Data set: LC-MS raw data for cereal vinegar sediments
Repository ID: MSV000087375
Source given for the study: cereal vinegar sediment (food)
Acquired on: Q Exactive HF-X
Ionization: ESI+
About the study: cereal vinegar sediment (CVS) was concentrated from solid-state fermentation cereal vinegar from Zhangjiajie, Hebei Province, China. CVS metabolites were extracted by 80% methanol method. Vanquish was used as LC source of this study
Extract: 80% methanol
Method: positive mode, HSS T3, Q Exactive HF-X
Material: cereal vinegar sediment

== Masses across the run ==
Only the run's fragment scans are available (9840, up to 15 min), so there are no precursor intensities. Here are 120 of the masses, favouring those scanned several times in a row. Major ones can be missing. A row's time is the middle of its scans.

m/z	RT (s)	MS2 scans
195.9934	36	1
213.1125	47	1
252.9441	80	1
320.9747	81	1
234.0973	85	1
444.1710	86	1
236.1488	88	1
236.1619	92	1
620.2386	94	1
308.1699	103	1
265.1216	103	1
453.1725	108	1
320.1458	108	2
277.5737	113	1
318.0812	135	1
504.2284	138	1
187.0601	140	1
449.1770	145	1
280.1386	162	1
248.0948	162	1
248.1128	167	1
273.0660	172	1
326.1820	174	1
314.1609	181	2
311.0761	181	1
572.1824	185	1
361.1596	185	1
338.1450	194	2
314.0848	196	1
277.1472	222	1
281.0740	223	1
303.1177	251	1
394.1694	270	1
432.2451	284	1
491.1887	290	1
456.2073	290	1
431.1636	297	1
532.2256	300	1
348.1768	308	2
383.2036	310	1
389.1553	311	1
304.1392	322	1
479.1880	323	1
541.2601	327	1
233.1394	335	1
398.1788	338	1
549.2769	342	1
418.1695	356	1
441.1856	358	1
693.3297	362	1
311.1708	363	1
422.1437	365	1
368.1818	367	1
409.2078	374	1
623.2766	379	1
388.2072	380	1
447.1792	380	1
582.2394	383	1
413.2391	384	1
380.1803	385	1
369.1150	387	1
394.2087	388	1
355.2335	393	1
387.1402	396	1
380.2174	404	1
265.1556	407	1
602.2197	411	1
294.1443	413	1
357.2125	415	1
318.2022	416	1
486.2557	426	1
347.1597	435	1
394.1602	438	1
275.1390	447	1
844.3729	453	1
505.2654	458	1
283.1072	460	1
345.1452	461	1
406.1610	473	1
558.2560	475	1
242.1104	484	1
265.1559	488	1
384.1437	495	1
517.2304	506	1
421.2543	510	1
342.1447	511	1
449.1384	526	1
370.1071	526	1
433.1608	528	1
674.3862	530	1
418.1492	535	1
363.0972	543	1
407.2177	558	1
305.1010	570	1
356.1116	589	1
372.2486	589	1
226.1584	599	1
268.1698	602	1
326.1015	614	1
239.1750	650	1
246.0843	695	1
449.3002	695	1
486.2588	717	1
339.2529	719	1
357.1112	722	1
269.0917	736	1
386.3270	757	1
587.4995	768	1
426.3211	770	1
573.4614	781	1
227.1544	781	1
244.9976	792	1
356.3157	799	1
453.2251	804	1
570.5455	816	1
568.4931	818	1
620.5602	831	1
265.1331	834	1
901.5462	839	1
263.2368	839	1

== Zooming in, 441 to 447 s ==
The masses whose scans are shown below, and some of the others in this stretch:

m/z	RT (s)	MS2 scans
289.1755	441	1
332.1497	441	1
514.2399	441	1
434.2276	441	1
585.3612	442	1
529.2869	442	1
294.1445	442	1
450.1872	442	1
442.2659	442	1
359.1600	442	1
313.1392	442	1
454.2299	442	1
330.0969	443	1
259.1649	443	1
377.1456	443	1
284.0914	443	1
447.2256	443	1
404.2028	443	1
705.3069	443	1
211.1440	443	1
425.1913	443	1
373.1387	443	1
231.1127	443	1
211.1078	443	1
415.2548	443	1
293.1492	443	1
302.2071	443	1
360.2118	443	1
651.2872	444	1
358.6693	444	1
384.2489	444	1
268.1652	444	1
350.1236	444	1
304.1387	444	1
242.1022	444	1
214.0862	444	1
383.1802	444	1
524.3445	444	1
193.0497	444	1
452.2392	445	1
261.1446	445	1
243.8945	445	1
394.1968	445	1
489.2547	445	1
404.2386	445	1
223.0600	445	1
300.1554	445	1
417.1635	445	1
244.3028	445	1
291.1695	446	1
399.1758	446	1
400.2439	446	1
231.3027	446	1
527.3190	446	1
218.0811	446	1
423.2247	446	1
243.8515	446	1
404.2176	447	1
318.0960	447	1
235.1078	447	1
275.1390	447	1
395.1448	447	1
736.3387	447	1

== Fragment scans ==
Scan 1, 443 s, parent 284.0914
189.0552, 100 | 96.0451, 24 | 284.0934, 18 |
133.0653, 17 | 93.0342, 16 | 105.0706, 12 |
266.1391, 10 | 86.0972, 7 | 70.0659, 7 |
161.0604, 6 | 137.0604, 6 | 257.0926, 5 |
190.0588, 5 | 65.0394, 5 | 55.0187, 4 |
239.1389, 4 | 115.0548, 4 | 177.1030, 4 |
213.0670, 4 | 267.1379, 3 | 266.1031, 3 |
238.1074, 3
Assigned product ions: 189.0552 C11H9O3+, 133.0653 C9H9O+, 96.0451 C5H6NO+, 93.0342 C6H5O+. Ion formula probably C16H14NO4+.

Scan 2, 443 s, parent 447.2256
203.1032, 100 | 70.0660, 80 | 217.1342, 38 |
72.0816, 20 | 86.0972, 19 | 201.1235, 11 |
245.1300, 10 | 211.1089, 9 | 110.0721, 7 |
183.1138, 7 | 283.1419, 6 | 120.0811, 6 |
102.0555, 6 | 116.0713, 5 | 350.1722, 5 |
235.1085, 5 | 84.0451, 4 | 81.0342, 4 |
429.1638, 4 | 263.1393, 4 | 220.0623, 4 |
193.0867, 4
By mass alone: 120.0811 C8H10N+, 110.0721 C5H8N3+, 86.0972 C5H12N+, 72.0816 C4H10N+, 70.0660 C4H8N+. Possible markers: 86.0972 (leucine or isoleucine immonium), 70.0660 (proline immonium). No formula scored well. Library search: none.

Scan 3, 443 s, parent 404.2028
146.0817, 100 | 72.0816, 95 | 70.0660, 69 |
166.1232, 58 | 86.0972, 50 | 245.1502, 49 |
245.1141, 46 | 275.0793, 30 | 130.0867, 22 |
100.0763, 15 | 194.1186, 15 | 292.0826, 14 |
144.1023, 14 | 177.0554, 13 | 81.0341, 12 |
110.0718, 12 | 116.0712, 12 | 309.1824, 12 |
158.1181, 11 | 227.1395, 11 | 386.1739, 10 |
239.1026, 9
Candidate ion formulas, none certain: C17H30N3O8+ 0.57. Top candidate: [M+H]+ of C17H29N3O8. Assuming C17H30N3O8+: fragment formulas: 146.0817 C6H12NO3+, 72.0816 C4H10N+, 70.0660 C4H8N+. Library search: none.

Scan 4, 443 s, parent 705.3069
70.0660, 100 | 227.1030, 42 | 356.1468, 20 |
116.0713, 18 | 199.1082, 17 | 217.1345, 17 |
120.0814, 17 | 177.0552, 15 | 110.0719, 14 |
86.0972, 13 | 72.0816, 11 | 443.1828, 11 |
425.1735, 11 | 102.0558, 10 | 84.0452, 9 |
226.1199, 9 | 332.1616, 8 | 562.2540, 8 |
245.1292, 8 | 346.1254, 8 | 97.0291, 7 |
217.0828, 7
By mass alone: 120.0814 C8H10N+, 116.0713 C5H10NO2+, 110.0719 C5H8N3+, 86.0972 C5H12N+, 70.0660 C4H8N+. Possible markers: 120.0814 (phenylalanine immonium), 70.0660 (proline immonium). No formula scored well. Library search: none.

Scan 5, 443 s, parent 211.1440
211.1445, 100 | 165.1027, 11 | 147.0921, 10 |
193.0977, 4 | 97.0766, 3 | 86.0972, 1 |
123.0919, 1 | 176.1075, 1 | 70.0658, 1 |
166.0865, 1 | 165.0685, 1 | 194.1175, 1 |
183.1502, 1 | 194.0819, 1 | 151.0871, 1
Assigned product ions: 165.1027 C9H13N2O+, 147.0921 C9H11N2+, 97.0766 C5H9N2+. Ion formula C11H19N2O2+; adduct and structure open.
Structure candidates for C11H18N2O2 [M+H]+, most likely first: Cyclo(proline-leucine), CC(C)CC1NC(=O)C2CCCN2C1=O (13%) | none of these (87%)

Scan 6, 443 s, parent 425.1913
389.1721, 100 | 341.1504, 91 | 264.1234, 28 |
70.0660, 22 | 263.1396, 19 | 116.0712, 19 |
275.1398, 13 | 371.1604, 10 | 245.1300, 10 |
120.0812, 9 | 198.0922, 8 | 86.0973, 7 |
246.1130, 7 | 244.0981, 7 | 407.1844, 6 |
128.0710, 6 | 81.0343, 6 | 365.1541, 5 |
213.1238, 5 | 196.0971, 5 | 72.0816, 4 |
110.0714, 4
Fragment formulas: 389.1721 C20H25N2O6+, 341.1504 C19H21N2O4+, 264.1234 C14H18NO4+. Ion C20H29N2O8+, likely [M+H]+ of C20H28N2O8; structure open.
Structure candidates for C20H28N2O8 [M+H]+, most likely first: O=C(CNC(Cc1ccccc1)C(=O)N1CCCC1C(=O)O)C(O)C(O)C(O)CO (in silico) (10%) | O=C(O)C1CCCN1C(=O)C(Cc1ccccc1)NCC1(O)OC(CO)C(O)C1O (in silico) (3%) | none of these (87%)

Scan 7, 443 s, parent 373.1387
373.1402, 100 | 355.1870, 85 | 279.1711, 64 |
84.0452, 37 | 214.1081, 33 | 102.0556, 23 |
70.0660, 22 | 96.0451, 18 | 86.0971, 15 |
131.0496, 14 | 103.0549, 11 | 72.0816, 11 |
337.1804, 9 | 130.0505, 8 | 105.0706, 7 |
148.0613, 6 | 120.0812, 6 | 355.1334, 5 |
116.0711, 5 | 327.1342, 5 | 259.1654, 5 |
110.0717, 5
By mass alone: 102.0556 C4H8NO2+, 96.0451 C5H6NO+, 86.0971 C5H12N+, 84.0452 C4H6NO+, 70.0660 C4H8N+. Possible markers: 86.0971 (leucine or isoleucine immonium), 84.0452 (glutamate or glutamine fragment), 70.0660 (proline immonium). No formula scored well. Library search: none.

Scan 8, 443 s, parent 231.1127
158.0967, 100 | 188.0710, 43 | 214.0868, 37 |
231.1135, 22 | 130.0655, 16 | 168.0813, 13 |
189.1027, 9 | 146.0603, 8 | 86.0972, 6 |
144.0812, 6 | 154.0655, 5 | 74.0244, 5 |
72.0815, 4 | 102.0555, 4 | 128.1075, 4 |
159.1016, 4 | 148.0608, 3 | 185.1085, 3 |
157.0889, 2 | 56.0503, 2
Fragment formulas: 188.0710 C11H10NO2+, 158.0967 C11H12N+. C13H14N2O2, seen as [M+H]+. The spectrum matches Tetrahydroharman-3-carboxylic acid, CC1NC(C(=O)O)Cc2c1[nH]c1ccccc21 (MSI level 2). Stereochemistry is not determined.

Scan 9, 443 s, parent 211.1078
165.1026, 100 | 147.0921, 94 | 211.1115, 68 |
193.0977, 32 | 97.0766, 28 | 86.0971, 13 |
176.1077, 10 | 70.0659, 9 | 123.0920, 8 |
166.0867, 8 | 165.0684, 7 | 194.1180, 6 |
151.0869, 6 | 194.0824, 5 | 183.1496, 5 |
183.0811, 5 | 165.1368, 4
Assigned ions: 193.0977 C10H13N2O2+, 165.1026 C9H13N2O+, 147.0921 C9H11N2+. Ion formula C10H15N2O3+; adduct and structure open.

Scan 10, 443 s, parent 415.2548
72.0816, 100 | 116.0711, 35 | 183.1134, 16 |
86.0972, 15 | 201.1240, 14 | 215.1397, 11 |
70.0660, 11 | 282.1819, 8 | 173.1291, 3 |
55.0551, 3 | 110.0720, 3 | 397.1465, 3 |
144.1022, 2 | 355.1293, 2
Assigned ions: 215.1397 C10H19N2O3+, 201.1240 C9H17N2O3+, 183.1134 C9H15N2O2+, 116.0711 C5H10NO2+, 86.0972 C5H12N+, 72.0816 C4H10N+. Ion C19H35N4O6+, likely [M+H]+ of C19H34N4O6; structure open.
Structure candidates for C19H34N4O6 [M+H]+, most likely first: CCC(C)C(N)C(=O)NC(CO)C(=O)NC(C(=O)N1CCCC1C(=O)O)C(C)C (in silico) (16%) | none of these (84%)

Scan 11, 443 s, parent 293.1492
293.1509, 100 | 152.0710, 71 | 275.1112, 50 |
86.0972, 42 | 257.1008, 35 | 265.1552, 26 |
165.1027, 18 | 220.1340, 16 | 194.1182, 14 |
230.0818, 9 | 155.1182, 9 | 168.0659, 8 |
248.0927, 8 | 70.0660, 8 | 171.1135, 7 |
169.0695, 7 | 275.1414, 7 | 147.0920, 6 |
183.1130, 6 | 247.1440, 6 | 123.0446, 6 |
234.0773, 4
Precursor loses CO to 265.1552, C2H7N to 248.0927. Fragments: 152.0710 C8H10NO2+, 86.0972 C5H12N+. Ion C15H21N2O4+, likely [M+H]+ of C15H20N2O4; structure open.

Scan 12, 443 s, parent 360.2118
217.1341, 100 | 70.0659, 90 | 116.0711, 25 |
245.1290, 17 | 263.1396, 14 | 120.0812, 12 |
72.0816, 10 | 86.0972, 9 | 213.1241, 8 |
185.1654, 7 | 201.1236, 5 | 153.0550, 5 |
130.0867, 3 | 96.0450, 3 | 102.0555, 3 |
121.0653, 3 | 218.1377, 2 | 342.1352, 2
Fragments: 263.1396 C14H19N2O3+, 245.1290 C14H17N2O2+, 217.1341 C13H17N2O+, 120.0812 C8H10N+, 116.0711 C5H10NO2+, 70.0659 C4H8N+. Ion C16H30N3O6+, likely [M+H]+ of C16H29N3O6; structure open.

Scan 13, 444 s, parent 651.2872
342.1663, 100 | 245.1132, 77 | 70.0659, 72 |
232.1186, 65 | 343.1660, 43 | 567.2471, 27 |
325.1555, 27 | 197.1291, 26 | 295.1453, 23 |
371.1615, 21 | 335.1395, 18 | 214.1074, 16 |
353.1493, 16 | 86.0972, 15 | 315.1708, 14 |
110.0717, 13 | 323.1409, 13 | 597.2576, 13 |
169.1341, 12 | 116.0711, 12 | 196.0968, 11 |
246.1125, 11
Precursor loses 3 H2O to 597.2576. By mass alone: 169.1341 C9H17N2O+, 116.0711 C5H10NO2+, 110.0717 C5H8N3+, 86.0972 C5H12N+, 70.0659 C4H8N+. Possible markers: 70.0659 (proline immonium). No formula scored well. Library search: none.

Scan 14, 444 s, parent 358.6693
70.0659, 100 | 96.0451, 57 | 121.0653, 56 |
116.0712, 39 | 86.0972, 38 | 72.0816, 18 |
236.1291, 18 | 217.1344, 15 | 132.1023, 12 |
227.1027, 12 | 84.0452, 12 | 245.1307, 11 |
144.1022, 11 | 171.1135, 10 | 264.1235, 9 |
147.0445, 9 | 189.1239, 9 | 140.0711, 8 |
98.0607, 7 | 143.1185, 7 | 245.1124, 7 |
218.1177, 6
By mass alone: 121.0653 C8H9O+, 116.0712 C5H10NO2+, 96.0451 C5H6NO+, 86.0972 C5H12N+, 70.0659 C4H8N+. Possible markers: 86.0972 (leucine or isoleucine immonium), 70.0659 (proline immonium). No formula scored well. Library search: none.

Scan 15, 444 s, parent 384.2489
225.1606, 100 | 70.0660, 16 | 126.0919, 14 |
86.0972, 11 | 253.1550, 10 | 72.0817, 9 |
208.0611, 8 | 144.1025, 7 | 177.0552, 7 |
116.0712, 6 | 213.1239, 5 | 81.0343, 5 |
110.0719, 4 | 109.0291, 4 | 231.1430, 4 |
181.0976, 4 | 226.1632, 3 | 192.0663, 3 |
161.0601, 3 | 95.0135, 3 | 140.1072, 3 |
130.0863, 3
Assigned ions: 253.1550 C13H21N2O3+, 225.1606 C12H21N2O2+, 126.0919 C7H12NO+, 86.0972 C5H12N+, 72.0817 C4H10N+, 70.0660 C4H8N+. Ion C19H34N3O5+, likely [M+H]+ of C19H33N3O5; structure open.

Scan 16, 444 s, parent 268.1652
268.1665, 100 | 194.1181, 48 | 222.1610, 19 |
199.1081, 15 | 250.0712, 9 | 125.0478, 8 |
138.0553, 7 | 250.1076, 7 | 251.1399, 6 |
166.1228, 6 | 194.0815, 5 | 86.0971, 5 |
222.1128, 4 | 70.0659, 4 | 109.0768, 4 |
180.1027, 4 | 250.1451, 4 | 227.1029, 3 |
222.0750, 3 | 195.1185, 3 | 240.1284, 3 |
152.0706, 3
Assigned product ions: 222.1610 C12H20N3O+, 199.1081 C9H15N2O3+, 194.1181 C11H16NO2+, 138.0553 C7H8NO2+. Ion formula C13H22N3O3+; adduct and structure open.

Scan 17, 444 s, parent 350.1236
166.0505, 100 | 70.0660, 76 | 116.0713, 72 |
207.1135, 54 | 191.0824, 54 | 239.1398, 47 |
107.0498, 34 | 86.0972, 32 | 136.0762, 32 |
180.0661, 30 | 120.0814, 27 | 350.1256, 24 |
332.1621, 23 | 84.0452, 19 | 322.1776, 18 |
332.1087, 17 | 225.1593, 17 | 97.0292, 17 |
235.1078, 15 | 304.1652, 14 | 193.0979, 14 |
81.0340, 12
Fragment formulas: 166.0505 C8H8NO3+, 116.0713 C5H10NO2+, 70.0660 C4H8N+. Ion formula probably C17H20NO7+.

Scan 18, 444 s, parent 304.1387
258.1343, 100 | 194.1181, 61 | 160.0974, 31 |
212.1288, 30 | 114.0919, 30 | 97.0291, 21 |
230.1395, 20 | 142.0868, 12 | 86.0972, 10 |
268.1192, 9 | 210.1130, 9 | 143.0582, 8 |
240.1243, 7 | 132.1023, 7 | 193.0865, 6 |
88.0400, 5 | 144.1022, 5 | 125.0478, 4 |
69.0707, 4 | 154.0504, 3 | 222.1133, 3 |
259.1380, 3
Assigned product ions: 258.1343 C12H20NO5+, 194.1181 C11H16NO2+, 160.0974 C7H14NO3+. Ion formula C13H22NO7+; adduct and structure open.

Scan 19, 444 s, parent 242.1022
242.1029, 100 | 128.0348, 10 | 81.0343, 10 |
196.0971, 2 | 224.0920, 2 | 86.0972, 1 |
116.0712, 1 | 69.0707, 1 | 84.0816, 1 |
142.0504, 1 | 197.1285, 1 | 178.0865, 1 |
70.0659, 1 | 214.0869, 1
Precursor loses H2O to 224.0920, CH2O2 to 196.0971. Fragments: 196.0971 C10H14NO3+, 128.0348 C5H6NO3+, 81.0343 C5H5O+. Likely O=C(O)CCCC(NCc1ccco1)C(=O)O (C11H15NO5, [M+H]+).
Structure candidates for C11H15NO5 [M+H]+, most likely first: O=C(O)CCCC(NCc1ccco1)C(=O)O (81%) | none of these (19%)

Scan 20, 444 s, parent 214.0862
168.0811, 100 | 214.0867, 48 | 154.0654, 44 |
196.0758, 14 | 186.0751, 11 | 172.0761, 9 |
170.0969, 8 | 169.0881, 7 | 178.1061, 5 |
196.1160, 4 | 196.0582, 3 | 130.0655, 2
Appears at about the same time as scan 8, and the two masses fit one molecule, C13H14N2O2, as [M+H]+ there and [M+H-NH3]+ here. That would make the ion C13H12NO2+.

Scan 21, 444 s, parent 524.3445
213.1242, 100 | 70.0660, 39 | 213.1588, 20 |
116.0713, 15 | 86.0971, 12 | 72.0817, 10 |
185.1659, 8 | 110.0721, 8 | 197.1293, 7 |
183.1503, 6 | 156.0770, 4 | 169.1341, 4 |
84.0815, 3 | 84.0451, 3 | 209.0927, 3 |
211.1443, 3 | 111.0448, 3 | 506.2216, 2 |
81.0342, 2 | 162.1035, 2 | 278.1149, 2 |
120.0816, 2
Fragments: 213.1242 C10H17N2O3+, 116.0713 C5H10NO2+, 70.0660 C4H8N+. Ion formula C26H46N5O6+; adduct and structure open.

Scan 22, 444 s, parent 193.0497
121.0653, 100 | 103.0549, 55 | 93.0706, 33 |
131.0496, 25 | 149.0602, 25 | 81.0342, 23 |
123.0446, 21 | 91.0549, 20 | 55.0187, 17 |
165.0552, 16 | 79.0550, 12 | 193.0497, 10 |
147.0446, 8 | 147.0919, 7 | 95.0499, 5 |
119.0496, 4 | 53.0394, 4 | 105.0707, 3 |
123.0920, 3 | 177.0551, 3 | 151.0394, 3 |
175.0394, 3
Assigned product ions: 149.0602 C9H9O2+, 131.0496 C9H7O+, 121.0653 C8H9O+, 103.0549 C8H7+, 93.0706 C7H9+, 81.0342 C5H5O+. Level 3: related to the [M+H-H2O]+ ion of Genipin, COC(=O)C1=COC(O)C2C(CO)=CCC12, with -CH4 (-16.0313 Da). Ion formula C10H9O4+. The scaffold is a hypothesis.

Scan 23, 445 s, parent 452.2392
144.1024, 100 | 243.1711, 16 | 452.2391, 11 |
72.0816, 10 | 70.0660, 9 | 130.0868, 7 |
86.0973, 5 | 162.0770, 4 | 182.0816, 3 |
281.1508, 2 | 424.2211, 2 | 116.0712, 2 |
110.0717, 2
Assigned ions: 243.1711 C12H23N2O3+, 144.1024 C7H14NO2+, 72.0816 C4H10N+. Ion formula C22H34N3O7+; adduct and structure open.

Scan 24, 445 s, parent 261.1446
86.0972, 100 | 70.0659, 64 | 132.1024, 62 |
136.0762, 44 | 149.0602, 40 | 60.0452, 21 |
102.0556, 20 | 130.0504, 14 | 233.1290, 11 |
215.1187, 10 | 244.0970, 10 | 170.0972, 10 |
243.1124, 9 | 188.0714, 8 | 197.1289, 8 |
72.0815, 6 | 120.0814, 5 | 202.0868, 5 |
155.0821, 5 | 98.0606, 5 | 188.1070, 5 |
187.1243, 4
Assigned ions: 149.0602 C9H9O2+, 136.0762 C8H10NO+, 132.1024 C6H14NO2+, 86.0972 C5H12N+, 70.0659 C4H8N+, 60.0452 C2H6NO+. Ion C11H21N2O5+, likely [M+H]+ of C11H20N2O5; structure open.

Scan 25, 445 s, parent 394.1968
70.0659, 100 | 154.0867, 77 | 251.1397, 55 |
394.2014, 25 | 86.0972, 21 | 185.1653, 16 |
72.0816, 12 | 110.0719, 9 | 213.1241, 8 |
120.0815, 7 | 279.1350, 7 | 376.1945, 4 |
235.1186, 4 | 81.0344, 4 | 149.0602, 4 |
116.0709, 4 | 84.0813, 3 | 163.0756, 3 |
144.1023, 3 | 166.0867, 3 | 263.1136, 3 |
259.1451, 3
Fragments: 251.1397 C13H19N2O3+, 185.1653 C10H21N2O+, 154.0867 C8H12NO2+, 86.0972 C5H12N+, 72.0816 C4H10N+, 70.0659 C4H8N+. Ion C19H28N3O6+, likely [M+H]+ of C19H27N3O6; structure open.

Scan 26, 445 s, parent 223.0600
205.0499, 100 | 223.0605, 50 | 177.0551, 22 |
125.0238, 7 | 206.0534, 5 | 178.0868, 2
Fragments: 205.0499 C11H9O4+, 177.0551 C10H9O3+, 125.0238 C6H5O3+. Ion C11H11O5+, likely [M+H]+ of C11H10O5; structure open.

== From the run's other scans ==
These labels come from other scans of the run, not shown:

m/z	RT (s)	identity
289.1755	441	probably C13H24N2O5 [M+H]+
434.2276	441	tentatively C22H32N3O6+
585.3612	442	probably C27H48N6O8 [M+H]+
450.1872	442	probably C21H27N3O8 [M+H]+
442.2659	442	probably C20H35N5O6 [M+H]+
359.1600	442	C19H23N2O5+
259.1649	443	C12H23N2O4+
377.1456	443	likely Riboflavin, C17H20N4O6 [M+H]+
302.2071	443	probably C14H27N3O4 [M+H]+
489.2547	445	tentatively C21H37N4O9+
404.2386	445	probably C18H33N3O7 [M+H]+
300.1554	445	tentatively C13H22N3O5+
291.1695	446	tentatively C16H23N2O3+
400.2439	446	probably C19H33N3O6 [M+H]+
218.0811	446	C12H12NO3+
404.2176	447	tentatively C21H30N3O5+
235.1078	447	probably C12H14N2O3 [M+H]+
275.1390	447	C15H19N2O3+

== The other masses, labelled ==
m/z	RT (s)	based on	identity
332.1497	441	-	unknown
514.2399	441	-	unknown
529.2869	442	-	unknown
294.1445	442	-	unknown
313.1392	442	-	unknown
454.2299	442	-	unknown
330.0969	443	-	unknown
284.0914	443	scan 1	tentatively C16H14NO4+
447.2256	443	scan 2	unknown
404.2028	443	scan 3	unknown
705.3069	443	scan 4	unknown
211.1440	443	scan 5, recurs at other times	C11H19N2O2+ (perhaps background, or a peak's tail)
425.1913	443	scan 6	probably C20H28N2O8 [M+H]+
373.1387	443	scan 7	unknown
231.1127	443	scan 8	putatively Tetrahydroharman-3-carboxylic acid, C13H14N2O2 [M+H]+
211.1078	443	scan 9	C10H15N2O3+
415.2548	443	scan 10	probably C19H34N4O6 [M+H]+
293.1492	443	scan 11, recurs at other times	probably C15H20N2O4 [M+H]+ (perhaps background, or a peak's tail)
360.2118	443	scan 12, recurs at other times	probably C16H29N3O6 [M+H]+ (perhaps background, or a peak's tail)
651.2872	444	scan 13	unknown
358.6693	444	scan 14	unknown
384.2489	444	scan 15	probably C19H33N3O5 [M+H]+
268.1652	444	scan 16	C13H22N3O3+
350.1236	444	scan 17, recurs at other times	tentatively C17H20NO7+ (perhaps background, or a peak's tail)
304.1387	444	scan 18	C13H22NO7+
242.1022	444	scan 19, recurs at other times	likely O=C(O)CCCC(NCc1ccco1)C(=O)O, C11H15NO5 [M+H]+ (perhaps background, or a peak's tail)
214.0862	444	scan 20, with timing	probably [M+H-NH3]+ of the molecule that gives 231.1127 (putatively Tetrahydroharman-3-carboxylic acid)
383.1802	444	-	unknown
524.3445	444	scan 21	C26H46N5O6+
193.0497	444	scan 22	C10H9O4+
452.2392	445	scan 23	C22H34N3O7+
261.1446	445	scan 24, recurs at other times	probably C11H20N2O5 [M+H]+ (perhaps background, or a peak's tail)
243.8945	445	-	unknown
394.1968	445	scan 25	probably C19H27N3O6 [M+H]+
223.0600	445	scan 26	probably C11H10O5 [M+H]+
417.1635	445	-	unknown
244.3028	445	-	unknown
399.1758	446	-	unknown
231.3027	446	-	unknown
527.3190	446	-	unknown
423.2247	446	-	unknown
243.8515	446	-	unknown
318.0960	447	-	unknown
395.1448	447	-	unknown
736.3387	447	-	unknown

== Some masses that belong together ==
- At 443 s, 2 masses probably come from one molecule, putatively Tetrahydroharman-3-carboxylic acid (C13H14N2O2): 231.1127 [M+H]+ and 214.0862 [M+H-NH3]+.